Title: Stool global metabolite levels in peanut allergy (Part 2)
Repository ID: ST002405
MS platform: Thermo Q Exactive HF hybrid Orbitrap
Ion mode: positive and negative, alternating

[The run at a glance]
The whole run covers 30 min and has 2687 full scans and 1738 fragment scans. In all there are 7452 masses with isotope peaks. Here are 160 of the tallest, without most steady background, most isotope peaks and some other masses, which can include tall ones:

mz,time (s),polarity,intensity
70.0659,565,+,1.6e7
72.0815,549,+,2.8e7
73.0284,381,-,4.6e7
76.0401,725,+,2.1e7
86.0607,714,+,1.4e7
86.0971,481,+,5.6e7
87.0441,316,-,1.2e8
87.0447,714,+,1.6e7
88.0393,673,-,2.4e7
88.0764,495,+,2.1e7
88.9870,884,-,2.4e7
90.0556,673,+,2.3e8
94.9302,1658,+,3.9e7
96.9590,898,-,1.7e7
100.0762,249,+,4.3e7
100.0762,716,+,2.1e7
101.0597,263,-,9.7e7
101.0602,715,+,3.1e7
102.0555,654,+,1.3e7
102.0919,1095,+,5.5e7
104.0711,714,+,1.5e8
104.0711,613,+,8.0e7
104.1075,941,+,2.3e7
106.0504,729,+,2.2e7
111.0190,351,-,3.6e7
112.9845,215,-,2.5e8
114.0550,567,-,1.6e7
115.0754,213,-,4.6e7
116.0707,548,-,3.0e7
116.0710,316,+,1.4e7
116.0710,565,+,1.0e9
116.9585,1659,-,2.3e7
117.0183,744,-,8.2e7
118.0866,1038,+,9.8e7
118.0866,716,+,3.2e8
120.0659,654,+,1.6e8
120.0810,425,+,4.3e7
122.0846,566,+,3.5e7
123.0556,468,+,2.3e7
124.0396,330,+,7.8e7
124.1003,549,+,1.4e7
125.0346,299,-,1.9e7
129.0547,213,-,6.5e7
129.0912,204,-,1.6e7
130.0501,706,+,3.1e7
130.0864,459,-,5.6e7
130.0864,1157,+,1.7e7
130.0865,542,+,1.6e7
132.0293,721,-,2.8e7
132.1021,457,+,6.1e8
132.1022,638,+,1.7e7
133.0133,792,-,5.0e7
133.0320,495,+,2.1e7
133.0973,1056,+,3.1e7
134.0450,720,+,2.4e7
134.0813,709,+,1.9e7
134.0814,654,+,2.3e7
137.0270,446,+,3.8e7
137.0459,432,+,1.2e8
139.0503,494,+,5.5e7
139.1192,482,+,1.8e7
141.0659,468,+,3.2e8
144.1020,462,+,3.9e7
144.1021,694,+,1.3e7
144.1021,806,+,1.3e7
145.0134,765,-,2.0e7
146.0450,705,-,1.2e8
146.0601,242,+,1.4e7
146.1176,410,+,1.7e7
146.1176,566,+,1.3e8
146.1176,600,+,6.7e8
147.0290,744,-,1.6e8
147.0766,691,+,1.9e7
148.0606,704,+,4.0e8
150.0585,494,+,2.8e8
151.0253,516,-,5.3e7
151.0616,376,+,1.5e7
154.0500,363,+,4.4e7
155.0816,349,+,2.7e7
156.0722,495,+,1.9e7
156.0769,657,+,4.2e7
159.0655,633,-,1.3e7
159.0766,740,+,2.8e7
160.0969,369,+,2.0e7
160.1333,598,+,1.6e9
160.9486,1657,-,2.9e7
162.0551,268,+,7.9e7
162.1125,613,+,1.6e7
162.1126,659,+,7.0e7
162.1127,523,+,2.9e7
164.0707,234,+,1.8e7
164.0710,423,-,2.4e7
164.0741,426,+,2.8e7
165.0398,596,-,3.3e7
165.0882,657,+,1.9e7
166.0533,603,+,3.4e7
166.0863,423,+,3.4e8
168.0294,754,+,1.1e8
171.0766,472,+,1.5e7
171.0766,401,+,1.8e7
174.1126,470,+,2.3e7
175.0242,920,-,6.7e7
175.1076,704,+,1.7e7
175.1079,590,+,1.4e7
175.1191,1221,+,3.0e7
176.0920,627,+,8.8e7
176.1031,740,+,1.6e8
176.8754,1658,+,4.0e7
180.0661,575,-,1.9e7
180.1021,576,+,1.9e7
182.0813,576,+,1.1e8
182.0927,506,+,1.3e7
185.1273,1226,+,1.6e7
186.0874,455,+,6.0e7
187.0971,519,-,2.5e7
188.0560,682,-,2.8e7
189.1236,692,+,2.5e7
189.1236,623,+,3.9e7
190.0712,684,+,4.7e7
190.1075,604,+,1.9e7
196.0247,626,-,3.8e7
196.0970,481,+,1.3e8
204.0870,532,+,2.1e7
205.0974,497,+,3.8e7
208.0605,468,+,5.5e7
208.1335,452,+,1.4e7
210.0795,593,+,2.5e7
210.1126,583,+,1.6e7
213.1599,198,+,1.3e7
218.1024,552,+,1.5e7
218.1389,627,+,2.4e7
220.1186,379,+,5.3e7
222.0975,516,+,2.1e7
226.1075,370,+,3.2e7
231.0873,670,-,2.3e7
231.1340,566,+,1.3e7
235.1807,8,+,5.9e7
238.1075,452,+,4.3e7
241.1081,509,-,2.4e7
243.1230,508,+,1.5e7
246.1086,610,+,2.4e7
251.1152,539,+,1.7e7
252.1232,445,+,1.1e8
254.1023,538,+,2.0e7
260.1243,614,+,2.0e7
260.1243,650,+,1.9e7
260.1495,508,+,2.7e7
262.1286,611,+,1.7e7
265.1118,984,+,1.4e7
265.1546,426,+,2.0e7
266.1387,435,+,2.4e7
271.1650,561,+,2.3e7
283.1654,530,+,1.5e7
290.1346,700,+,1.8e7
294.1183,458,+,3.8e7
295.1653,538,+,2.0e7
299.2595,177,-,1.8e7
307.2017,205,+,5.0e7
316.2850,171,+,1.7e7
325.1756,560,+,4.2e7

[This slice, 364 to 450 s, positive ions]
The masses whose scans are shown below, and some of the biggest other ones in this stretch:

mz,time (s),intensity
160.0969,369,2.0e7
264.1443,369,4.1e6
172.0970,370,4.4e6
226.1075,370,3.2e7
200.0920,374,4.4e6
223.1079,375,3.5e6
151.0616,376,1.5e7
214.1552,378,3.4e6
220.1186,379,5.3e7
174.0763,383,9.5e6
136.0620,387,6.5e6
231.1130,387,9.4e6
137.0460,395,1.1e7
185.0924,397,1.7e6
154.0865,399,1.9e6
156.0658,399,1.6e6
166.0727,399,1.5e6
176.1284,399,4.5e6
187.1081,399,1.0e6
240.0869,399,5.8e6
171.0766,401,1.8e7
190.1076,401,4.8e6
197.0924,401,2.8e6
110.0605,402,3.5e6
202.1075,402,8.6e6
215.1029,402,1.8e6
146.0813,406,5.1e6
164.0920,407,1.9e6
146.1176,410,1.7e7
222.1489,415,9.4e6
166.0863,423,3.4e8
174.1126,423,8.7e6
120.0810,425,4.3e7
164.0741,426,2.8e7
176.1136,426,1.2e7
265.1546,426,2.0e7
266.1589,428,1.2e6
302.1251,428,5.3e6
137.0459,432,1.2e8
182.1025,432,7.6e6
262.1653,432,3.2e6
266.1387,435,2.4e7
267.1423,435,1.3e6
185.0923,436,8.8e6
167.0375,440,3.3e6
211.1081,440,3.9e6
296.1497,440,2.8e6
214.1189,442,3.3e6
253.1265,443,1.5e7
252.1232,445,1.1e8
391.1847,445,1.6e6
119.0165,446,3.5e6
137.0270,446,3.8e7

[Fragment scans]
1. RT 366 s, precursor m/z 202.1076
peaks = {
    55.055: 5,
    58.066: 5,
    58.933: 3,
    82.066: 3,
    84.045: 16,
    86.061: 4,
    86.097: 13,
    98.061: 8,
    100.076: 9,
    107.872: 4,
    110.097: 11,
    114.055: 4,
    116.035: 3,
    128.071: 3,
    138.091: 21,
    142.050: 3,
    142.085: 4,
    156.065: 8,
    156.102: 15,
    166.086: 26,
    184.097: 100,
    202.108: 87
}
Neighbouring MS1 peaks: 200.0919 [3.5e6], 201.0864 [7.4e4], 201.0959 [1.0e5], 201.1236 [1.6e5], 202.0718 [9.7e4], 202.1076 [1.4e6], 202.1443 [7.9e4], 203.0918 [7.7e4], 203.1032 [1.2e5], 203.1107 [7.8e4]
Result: The ion is C9H16NO4+. (p = 1.00).
Peak assignments: m/z 55.055 C4H7+; m/z 58.066 C3H8N+; m/z 84.045 C4H6NO+; m/z 86.097 C5H12N+; m/z 98.061 C5H8NO+; m/z 100.076 C5H10NO+; m/z 110.097 C7H12N+ loss of C2H4O4; m/z 138.091 C8H12NO+ loss of CH2O2 + H2O; m/z 156.065 C7H10NO3+ loss of C2H6O; m/z 156.102 C8H14NO2+ loss of CH2O2; m/z 166.086 C9H12NO2+ loss of 2 H2O; m/z 184.097 C9H14NO3+ loss of H2O; m/z 202.108 C9H16NO4+ (precursor)

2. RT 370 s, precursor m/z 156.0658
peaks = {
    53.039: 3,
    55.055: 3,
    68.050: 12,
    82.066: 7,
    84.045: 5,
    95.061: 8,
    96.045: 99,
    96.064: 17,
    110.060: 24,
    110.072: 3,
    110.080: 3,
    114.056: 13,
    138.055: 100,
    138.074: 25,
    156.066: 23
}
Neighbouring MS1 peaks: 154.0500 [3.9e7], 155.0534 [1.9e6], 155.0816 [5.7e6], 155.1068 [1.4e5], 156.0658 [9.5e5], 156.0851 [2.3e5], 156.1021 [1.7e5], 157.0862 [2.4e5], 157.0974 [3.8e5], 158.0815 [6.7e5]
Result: The ion is C7H10NO3+. (p = 1.00).
Ranked candidates for C7H11NO4 [M+H-H2O]+: 4-amino-5,6-dioxoheptanoic acid, CC(=O)C(=O)C(N)CCC(=O)O (8%); CC(=O)C(=O)NCCCC(=O)O (in silico) (3%); other (89%)
Peak assignments: m/z 68.050 C4H6N+ loss of C3H4O3; m/z 82.066 C5H8N+ loss of C2H2O3; m/z 84.045 C4H6NO+ loss of C3H4O2; m/z 96.045 C5H6NO+ loss of C2H4O2; m/z 110.060 C6H8NO+ loss of CH2O2; m/z 114.056 C5H8NO2+ loss of C2H2O; m/z 138.055 C7H8NO2+ loss of H2O; m/z 156.066 C7H10NO3+ (precursor)

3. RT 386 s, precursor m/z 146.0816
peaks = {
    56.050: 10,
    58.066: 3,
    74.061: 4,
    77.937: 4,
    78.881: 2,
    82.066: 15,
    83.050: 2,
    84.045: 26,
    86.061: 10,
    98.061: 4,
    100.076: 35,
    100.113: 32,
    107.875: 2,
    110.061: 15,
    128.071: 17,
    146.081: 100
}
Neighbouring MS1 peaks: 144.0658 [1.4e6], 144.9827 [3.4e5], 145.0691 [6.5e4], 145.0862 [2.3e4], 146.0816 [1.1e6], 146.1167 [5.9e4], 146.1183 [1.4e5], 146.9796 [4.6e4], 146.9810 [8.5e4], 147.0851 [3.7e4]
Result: C6H12NO3+; most likely C6H11NO3 as [M+H]+. No structure assigned. (p = 0.71).
Peak assignments: m/z 56.050 C3H6N+ loss of C3H6O3; m/z 58.066 C3H8N+ loss of C3H4O3; m/z 74.061 C3H8NO+ loss of C3H4O2; m/z 82.066 C5H8N+ loss of CH2O2 + H2O; m/z 83.050 C5H7O+ loss of CH5NO2; m/z 84.045 C4H6NO+ loss of C2H6O2; m/z 86.061 C4H8NO+ loss of C2H4O2; m/z 98.061 C5H8NO+ loss of CH4O2; m/z 100.076 C5H10NO+ loss of CH2O2; m/z 110.061 C6H8NO+ loss of 2 H2O; m/z 128.071 C6H10NO2+ loss of H2O; m/z 146.081 C6H12NO3+ (precursor)

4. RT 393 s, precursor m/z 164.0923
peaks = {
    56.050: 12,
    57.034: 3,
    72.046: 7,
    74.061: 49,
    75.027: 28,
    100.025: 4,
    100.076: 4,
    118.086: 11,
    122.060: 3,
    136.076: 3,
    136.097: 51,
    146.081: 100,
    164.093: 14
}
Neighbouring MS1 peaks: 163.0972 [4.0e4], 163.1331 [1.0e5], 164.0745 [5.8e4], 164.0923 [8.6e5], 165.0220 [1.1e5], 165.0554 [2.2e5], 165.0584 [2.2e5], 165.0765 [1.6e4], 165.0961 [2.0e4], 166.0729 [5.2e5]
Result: C6H14NO4+; most likely C6H13NO4 as [M+H]+. No structure assigned. (p = 0.97).
Ranked candidates for C6H13NO4 [M+H]+: N-(2,3-dihydroxypropyl)-N-(2-hydroxyethyl)formamide, O=CN(CCO)CC(O)CO (28%); other (72%)
Peak assignments: m/z 56.050 C3H6N+; m/z 74.061 C3H8NO+ loss of C3H6O3; m/z 118.086 C5H12NO2+ loss of CH2O2; m/z 136.097 C5H14NO3+ loss of CO; m/z 146.081 C6H12NO3+ loss of H2O; m/z 164.093 C6H14NO4+ (precursor)

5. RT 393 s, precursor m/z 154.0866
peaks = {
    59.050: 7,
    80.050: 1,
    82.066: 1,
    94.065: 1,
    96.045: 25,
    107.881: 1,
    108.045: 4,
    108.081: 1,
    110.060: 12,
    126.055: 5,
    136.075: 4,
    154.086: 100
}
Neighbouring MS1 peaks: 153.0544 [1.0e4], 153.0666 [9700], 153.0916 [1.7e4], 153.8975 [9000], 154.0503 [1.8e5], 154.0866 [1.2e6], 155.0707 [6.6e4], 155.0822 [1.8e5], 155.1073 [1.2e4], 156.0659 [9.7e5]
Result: The ion is C8H12NO2+. (p = 1.00).
Peak assignments: m/z 59.050 C3H7O+ loss of C5H5NO; m/z 82.066 C5H8N+ loss of C3H4O2; m/z 96.045 C5H6NO+ loss of C3H6O; m/z 108.045 C6H6NO+ loss of C2H6O; m/z 110.060 C6H8NO+ loss of C2H4O; m/z 126.055 C6H8NO2+ loss of C2H4; m/z 136.075 C8H10NO+ loss of H2O; m/z 154.086 C8H12NO2+ (precursor)

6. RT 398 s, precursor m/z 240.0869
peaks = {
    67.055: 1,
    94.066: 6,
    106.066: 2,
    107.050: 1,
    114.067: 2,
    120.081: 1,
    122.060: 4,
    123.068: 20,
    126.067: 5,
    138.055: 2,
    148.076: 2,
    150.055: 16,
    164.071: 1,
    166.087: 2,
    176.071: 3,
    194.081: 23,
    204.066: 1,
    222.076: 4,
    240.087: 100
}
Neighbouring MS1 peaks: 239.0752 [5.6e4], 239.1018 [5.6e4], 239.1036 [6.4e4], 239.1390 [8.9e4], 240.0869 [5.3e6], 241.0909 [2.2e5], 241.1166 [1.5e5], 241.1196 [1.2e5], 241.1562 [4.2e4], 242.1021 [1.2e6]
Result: C11H14NO5+; most likely C11H13NO5 as [M+H]+. No structure assigned. (p = 0.81).
Peak assignments: m/z 67.055 C5H7+; m/z 94.066 C6H8N+; m/z 106.066 C7H8N+; m/z 107.050 C7H7O+; m/z 120.081 C8H10N+; m/z 122.060 C7H8NO+; m/z 123.068 C7H9NO+•; m/z 138.055 C7H8NO2+; m/z 148.076 C9H10NO+ loss of C2H4O4; m/z 150.055 C8H8NO2+ loss of C3H6O3; m/z 164.071 C9H10NO2+ loss of C2H4O3; m/z 166.087 C9H12NO2+ loss of C2H2O3; m/z 176.071 C10H10NO2+ loss of CH2O2 + H2O; m/z 194.081 C10H12NO3+ loss of CH2O2; m/z 204.066 C11H10NO3+ loss of 2 H2O; m/z 222.076 C11H12NO4+ loss of H2O; m/z 240.087 C11H14NO5+ (precursor)

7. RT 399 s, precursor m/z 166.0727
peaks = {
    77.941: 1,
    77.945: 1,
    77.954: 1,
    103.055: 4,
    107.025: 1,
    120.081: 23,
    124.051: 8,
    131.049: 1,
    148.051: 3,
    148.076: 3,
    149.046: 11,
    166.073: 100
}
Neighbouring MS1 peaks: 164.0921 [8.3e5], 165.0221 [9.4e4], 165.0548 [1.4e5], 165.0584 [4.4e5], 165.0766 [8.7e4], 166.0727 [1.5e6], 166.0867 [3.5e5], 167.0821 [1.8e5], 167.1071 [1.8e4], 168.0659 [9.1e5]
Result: [M+H]+ of C6H7N5O; best candidate, uncertain: 7-MeG, Cn1cnc2nc(N)nc(O)c21.

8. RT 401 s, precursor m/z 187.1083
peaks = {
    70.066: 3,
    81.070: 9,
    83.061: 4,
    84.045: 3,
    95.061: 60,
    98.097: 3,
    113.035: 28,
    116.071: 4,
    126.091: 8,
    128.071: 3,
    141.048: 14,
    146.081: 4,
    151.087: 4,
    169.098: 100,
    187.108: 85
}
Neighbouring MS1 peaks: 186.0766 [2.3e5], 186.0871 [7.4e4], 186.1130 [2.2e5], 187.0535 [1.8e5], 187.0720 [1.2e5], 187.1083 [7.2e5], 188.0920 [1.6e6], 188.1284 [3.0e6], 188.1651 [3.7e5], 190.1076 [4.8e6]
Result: The ion is C8H15N2O3+. (p = 0.92).
Peak assignments: m/z 81.070 C6H9+; m/z 83.061 C4H7N2+; m/z 95.061 C5H7N2+ loss of C3H8O3; m/z 113.035 C4H5N2O2+ loss of C4H10O; m/z 126.091 C7H12NO+ loss of CH3NO2; m/z 169.098 C8H13N2O2+ loss of H2O; m/z 187.108 C8H15N2O3+ (precursor)

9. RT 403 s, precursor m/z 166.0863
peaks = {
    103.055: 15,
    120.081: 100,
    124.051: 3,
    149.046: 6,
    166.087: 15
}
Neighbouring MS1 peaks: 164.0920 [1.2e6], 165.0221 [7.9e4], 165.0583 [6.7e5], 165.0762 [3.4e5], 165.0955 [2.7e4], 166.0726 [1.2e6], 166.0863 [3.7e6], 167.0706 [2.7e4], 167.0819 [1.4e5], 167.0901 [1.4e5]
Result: C9H11NO2, seen as [M+H]+. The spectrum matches Phenylalanine, NC(Cc1ccccc1)C(=O)O (MSI level 2).
Peak assignments: m/z 103.055 C8H7+ loss of CH5NO2; m/z 120.081 C8H10N+ loss of CH2O2; m/z 166.087 C9H12NO2+ (precursor)

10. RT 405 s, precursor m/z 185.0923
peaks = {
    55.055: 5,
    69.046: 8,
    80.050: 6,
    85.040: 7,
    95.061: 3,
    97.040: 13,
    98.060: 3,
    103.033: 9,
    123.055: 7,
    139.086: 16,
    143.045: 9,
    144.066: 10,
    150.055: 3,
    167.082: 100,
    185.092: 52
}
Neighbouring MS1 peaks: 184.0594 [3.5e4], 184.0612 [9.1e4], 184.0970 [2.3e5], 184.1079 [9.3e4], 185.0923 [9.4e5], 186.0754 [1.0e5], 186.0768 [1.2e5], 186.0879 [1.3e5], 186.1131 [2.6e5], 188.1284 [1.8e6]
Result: The ion is C8H13N2O3+. (p = 0.99).
Peak assignments: m/z 55.055 C4H7+; m/z 69.046 C3H5N2+; m/z 80.050 C5H6N+; m/z 85.040 C3H5N2O+; m/z 97.040 C4H5N2O+ loss of C4H8O2; m/z 123.055 C6H7N2O+ loss of C2H6O2; m/z 139.086 C7H11N2O+ loss of CH2O2; m/z 143.045 C5H7N2O3+ loss of C3H6; m/z 144.066 C6H10NO3+ loss of C2H3N; m/z 167.082 C8H11N2O2+ loss of H2O; m/z 185.092 C8H13N2O3+ (precursor)

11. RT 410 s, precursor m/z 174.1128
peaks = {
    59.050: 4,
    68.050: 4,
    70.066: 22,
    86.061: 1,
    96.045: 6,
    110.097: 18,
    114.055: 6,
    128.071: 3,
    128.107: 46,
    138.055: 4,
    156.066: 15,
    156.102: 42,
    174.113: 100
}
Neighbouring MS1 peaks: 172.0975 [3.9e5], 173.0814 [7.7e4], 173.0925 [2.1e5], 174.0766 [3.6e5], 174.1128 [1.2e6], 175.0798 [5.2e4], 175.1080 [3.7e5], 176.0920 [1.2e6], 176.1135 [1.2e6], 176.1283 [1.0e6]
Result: C8H16NO3+; most likely C8H15NO3 as [M+H]+. No structure assigned. (p = 0.96). Likely class: Carboxylic acids and derivatives.
Ranked candidates for C8H15NO3 [M+H]+: 1-(2-hydroxypropyl)pyrrolidine-2-carboxylic acid, CC(O)CN1CCCC1C(=O)O (10%); other (90%)
Peak assignments: m/z 59.050 C3H7O+; m/z 68.050 C4H6N+; m/z 70.066 C4H8N+; m/z 96.045 C5H6NO+; m/z 110.097 C7H12N+ loss of CH2O2 + H2O; m/z 114.055 C5H8NO2+ loss of C3H8O; m/z 128.071 C6H10NO2+ loss of C2H6O; m/z 128.107 C7H14NO+ loss of CH2O2; m/z 156.102 C8H14NO2+ loss of H2O; m/z 174.113 C8H16NO3+ (precursor)

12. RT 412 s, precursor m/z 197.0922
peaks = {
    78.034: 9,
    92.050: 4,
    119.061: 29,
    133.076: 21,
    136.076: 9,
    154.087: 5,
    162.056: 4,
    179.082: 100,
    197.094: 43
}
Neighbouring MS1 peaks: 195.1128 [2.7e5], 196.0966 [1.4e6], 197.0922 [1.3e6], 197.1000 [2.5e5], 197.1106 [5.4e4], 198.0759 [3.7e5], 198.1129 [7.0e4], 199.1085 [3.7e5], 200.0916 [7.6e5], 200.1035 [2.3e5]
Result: The ion is C9H13N2O3+. (p = 0.98).
Peak assignments: m/z 78.034 C5H4N+; m/z 92.050 C6H6N+; m/z 119.061 C7H7N2+ loss of C2H6O3; m/z 133.076 C8H9N2+ loss of CH2O2 + H2O; m/z 136.076 C8H10NO+ loss of CH3NO2; m/z 154.087 C8H12NO2+ loss of HNCO; m/z 162.056 C9H8NO2+ loss of H2O + NH3; m/z 179.082 C9H11N2O2+ loss of H2O; m/z 197.094 C9H13N2O3+ (precursor)

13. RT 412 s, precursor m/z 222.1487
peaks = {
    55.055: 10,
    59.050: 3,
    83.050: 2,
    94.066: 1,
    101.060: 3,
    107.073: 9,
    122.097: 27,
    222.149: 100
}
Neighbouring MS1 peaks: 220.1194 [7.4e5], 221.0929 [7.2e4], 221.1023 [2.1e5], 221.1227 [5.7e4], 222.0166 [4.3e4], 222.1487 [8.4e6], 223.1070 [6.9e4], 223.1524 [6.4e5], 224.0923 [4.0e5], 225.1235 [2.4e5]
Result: The ion is C13H20NO2+. (p = 1.00).
Peak assignments: m/z 55.055 C4H7+; m/z 59.050 C3H7O+; m/z 83.050 C5H7O+; m/z 101.060 C5H9O2+; m/z 107.073 C7H9N+•; m/z 122.097 C8H12N+; m/z 222.149 C13H20NO2+ (precursor)

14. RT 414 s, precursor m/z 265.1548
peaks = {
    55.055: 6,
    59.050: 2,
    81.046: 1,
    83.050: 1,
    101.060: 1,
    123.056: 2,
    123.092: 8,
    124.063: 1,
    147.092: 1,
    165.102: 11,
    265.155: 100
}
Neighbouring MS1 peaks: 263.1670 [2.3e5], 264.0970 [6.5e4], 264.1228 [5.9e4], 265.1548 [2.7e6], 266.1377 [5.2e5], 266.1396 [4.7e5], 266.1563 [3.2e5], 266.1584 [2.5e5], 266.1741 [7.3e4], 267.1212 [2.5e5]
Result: The ion is C14H21N2O3+. (p = 0.97).
Peak assignments: m/z 55.055 C4H7+; m/z 59.050 C3H7O+; m/z 81.046 C4H5N2+; m/z 83.050 C5H7O+; m/z 101.060 C5H9O2+; m/z 123.056 C6H7N2O+; m/z 123.092 C7H11N2+; m/z 124.063 C6H8N2O+•; m/z 147.092 C9H11N2+; m/z 165.102 C9H13N2O+; m/z 265.155 C14H21N2O3+ (precursor)

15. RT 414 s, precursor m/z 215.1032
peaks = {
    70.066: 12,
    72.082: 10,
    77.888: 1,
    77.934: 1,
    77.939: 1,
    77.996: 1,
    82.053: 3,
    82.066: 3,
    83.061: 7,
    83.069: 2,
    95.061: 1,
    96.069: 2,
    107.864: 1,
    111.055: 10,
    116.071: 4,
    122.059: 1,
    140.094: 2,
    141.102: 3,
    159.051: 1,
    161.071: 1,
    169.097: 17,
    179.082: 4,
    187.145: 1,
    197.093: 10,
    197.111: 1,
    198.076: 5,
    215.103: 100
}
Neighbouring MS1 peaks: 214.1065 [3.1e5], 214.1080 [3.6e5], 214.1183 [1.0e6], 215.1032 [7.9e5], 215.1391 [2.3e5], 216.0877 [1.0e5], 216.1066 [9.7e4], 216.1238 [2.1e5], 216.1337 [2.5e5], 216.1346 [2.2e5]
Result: C9H15N2O4+; most likely C9H14N2O4 as [M+H]+. No structure assigned. (p = 0.82).
Peak assignments: m/z 70.066 C4H8N+; m/z 72.082 C4H10N+; m/z 82.066 C5H8N+; m/z 83.061 C4H7N2+; m/z 95.061 C5H7N2+; m/z 111.055 C5H7N2O+; m/z 116.071 C5H10NO2+ loss of C4H5NO2; m/z 122.059 C7H8NO+ loss of C2H7NO3; m/z 141.102 C7H13N2O+ loss of C2H2O3; m/z 161.071 C9H9N2O+ loss of 3 H2O; m/z 169.097 C8H13N2O2+ loss of CH2O2; m/z 179.082 C9H11N2O2+ loss of 2 H2O; m/z 197.093 C9H13N2O3+ loss of H2O; m/z 198.076 C9H12NO4+ loss of NH3; m/z 215.103 C9H15N2O4+ (precursor)

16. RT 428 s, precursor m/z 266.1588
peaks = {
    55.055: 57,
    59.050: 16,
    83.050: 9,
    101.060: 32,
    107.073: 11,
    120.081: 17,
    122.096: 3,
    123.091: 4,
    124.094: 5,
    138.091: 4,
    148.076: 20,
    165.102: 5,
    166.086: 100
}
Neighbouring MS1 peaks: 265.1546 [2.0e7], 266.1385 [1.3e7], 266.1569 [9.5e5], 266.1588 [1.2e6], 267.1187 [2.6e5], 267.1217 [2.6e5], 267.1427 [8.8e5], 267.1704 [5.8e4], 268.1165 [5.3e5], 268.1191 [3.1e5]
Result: The ion is C14H21N2O3+. What was isolated is the M+1 isotope of that ion. (p = 0.92) The spectrum may be mixed.

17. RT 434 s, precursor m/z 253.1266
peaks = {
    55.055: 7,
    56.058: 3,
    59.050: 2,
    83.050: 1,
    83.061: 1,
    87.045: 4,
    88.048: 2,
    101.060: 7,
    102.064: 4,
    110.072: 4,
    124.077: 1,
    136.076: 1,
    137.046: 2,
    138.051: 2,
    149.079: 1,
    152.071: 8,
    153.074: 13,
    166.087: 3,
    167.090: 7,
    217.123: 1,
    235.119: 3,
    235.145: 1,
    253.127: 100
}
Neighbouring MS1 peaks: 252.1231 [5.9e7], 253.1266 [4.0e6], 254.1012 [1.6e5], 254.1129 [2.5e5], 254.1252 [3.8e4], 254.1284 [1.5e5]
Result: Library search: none. No formula scored well. Small ions: 101.060 C5H9O2+, 87.045 C4H7O2+, 83.061 C4H7N2+, 83.050 C5H7O+, 59.050 C3H7O+, 55.055 C4H7+.

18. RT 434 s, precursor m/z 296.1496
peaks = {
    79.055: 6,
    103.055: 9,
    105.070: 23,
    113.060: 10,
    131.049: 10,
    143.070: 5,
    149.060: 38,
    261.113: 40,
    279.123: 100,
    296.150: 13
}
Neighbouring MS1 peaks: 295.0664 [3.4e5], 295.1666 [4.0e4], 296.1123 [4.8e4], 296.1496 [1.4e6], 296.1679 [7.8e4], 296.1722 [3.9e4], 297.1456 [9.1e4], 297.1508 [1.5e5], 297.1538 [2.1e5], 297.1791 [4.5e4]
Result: C15H22NO5+; most likely C15H18O5 as [M+NH4]+. No structure assigned. (p = 0.96).
Ranked candidates for C15H18O5 [M+NH4]+: CC(CC(=O)CC(C)c1ccc(C(=O)O)cc1)C(=O)O (in silico) (12%); other (88%)
Peak assignments: m/z 79.055 C6H7+; m/z 103.055 C8H7+; m/z 105.070 C8H9+; m/z 113.060 C6H9O2+; m/z 131.049 C9H7O+; m/z 143.070 C7H11O3+; m/z 149.060 C9H9O2+; m/z 261.113 C15H17O4+ loss of H2O + NH3; m/z 279.123 C15H19O5+ loss of NH3; m/z 296.150 C15H22NO5+ (precursor)

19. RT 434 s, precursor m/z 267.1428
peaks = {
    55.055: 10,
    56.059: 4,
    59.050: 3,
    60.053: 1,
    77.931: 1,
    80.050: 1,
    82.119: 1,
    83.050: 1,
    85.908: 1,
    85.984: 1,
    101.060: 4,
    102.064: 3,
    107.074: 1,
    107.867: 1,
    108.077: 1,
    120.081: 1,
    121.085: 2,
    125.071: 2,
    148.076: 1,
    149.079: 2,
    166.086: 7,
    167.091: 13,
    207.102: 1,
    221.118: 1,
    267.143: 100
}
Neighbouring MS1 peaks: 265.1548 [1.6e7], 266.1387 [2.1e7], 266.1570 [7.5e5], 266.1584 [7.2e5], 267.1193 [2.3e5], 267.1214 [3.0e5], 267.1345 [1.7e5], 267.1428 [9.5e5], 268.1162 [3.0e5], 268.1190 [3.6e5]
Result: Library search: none. No formula scored well. Mass differences fit C6H10O4 to 121.085. Small ions: 125.071 C6H9N2O+, 101.060 C5H9O2+, 80.050 C5H6N+, 59.050 C3H7O+, 55.055 C4H7+.

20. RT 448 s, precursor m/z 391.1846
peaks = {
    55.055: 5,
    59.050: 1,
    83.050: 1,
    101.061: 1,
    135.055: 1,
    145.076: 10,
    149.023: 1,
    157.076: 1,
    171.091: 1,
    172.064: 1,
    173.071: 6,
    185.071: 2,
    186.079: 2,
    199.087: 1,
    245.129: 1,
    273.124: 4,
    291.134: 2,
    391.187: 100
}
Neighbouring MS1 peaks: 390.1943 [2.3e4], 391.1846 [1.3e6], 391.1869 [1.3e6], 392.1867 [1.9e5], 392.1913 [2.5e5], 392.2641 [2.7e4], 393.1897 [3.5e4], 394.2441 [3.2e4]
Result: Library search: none. Candidate ion formulas, none certain: C18H28N2NaO6+, score 0.16. Small ions: 171.091 C11H11N2+, 157.076 C10H9N2+, 145.076 C9H9N2+, 101.061 C5H9O2+, 83.050 C5H7O+, 55.055 C4H7+.

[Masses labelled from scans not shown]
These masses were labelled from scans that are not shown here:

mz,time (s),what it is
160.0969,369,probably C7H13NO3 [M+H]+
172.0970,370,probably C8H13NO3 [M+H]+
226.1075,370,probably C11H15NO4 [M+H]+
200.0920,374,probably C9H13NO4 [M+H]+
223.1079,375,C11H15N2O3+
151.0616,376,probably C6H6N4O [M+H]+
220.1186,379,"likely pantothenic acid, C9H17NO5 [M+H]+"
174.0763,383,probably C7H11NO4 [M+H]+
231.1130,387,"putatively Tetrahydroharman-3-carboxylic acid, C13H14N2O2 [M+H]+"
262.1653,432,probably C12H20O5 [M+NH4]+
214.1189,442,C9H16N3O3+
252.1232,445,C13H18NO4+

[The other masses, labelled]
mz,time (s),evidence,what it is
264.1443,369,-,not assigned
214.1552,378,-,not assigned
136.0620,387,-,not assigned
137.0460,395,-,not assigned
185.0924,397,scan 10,C8H13N2O3+
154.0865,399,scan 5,C8H12NO2+
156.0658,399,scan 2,C7H10NO3+
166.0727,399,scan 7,"tentatively 7-MeG, C6H7N5O [M+H]+"
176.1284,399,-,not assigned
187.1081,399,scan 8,C8H15N2O3+
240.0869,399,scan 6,probably C11H13NO5 [M+H]+
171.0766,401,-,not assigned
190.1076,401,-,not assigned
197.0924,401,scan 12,C9H13N2O3+
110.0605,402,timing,probably an in-source fragment of the molecule that gives 154.0865 (C8H12NO2+)
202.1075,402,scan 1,C9H16NO4+
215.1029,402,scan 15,probably C9H14N2O4 [M+H]+
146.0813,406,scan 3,probably C6H11NO3 [M+H]+
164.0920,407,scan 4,probably C6H13NO4 [M+H]+
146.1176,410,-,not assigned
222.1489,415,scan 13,C13H20NO2+
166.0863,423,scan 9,"putatively Phenylalanine, C9H11NO2 [M+H]+"
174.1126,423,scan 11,probably C8H15NO3 [M+H]+
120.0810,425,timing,probably an in-source fragment of the molecule that gives 166.0863 (putatively Phenylalanine)
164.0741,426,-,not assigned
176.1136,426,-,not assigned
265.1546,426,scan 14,C14H21N2O3+
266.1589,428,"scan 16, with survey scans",probably an isotope peak of 265.1546
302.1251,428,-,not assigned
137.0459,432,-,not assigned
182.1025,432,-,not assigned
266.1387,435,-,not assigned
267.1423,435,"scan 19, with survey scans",probably an isotope peak of 266.1387
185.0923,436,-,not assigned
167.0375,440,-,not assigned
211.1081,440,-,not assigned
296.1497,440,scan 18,probably C15H18O5 [M+NH4]+
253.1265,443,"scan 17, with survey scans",probably an isotope peak of 252.1232
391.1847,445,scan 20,not assigned
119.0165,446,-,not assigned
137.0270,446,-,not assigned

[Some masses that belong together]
- At 423 s, 2 masses probably come from one molecule, putatively Phenylalanine (C9H11NO2): 166.0863 [M+H]+ and 120.0810 fragment.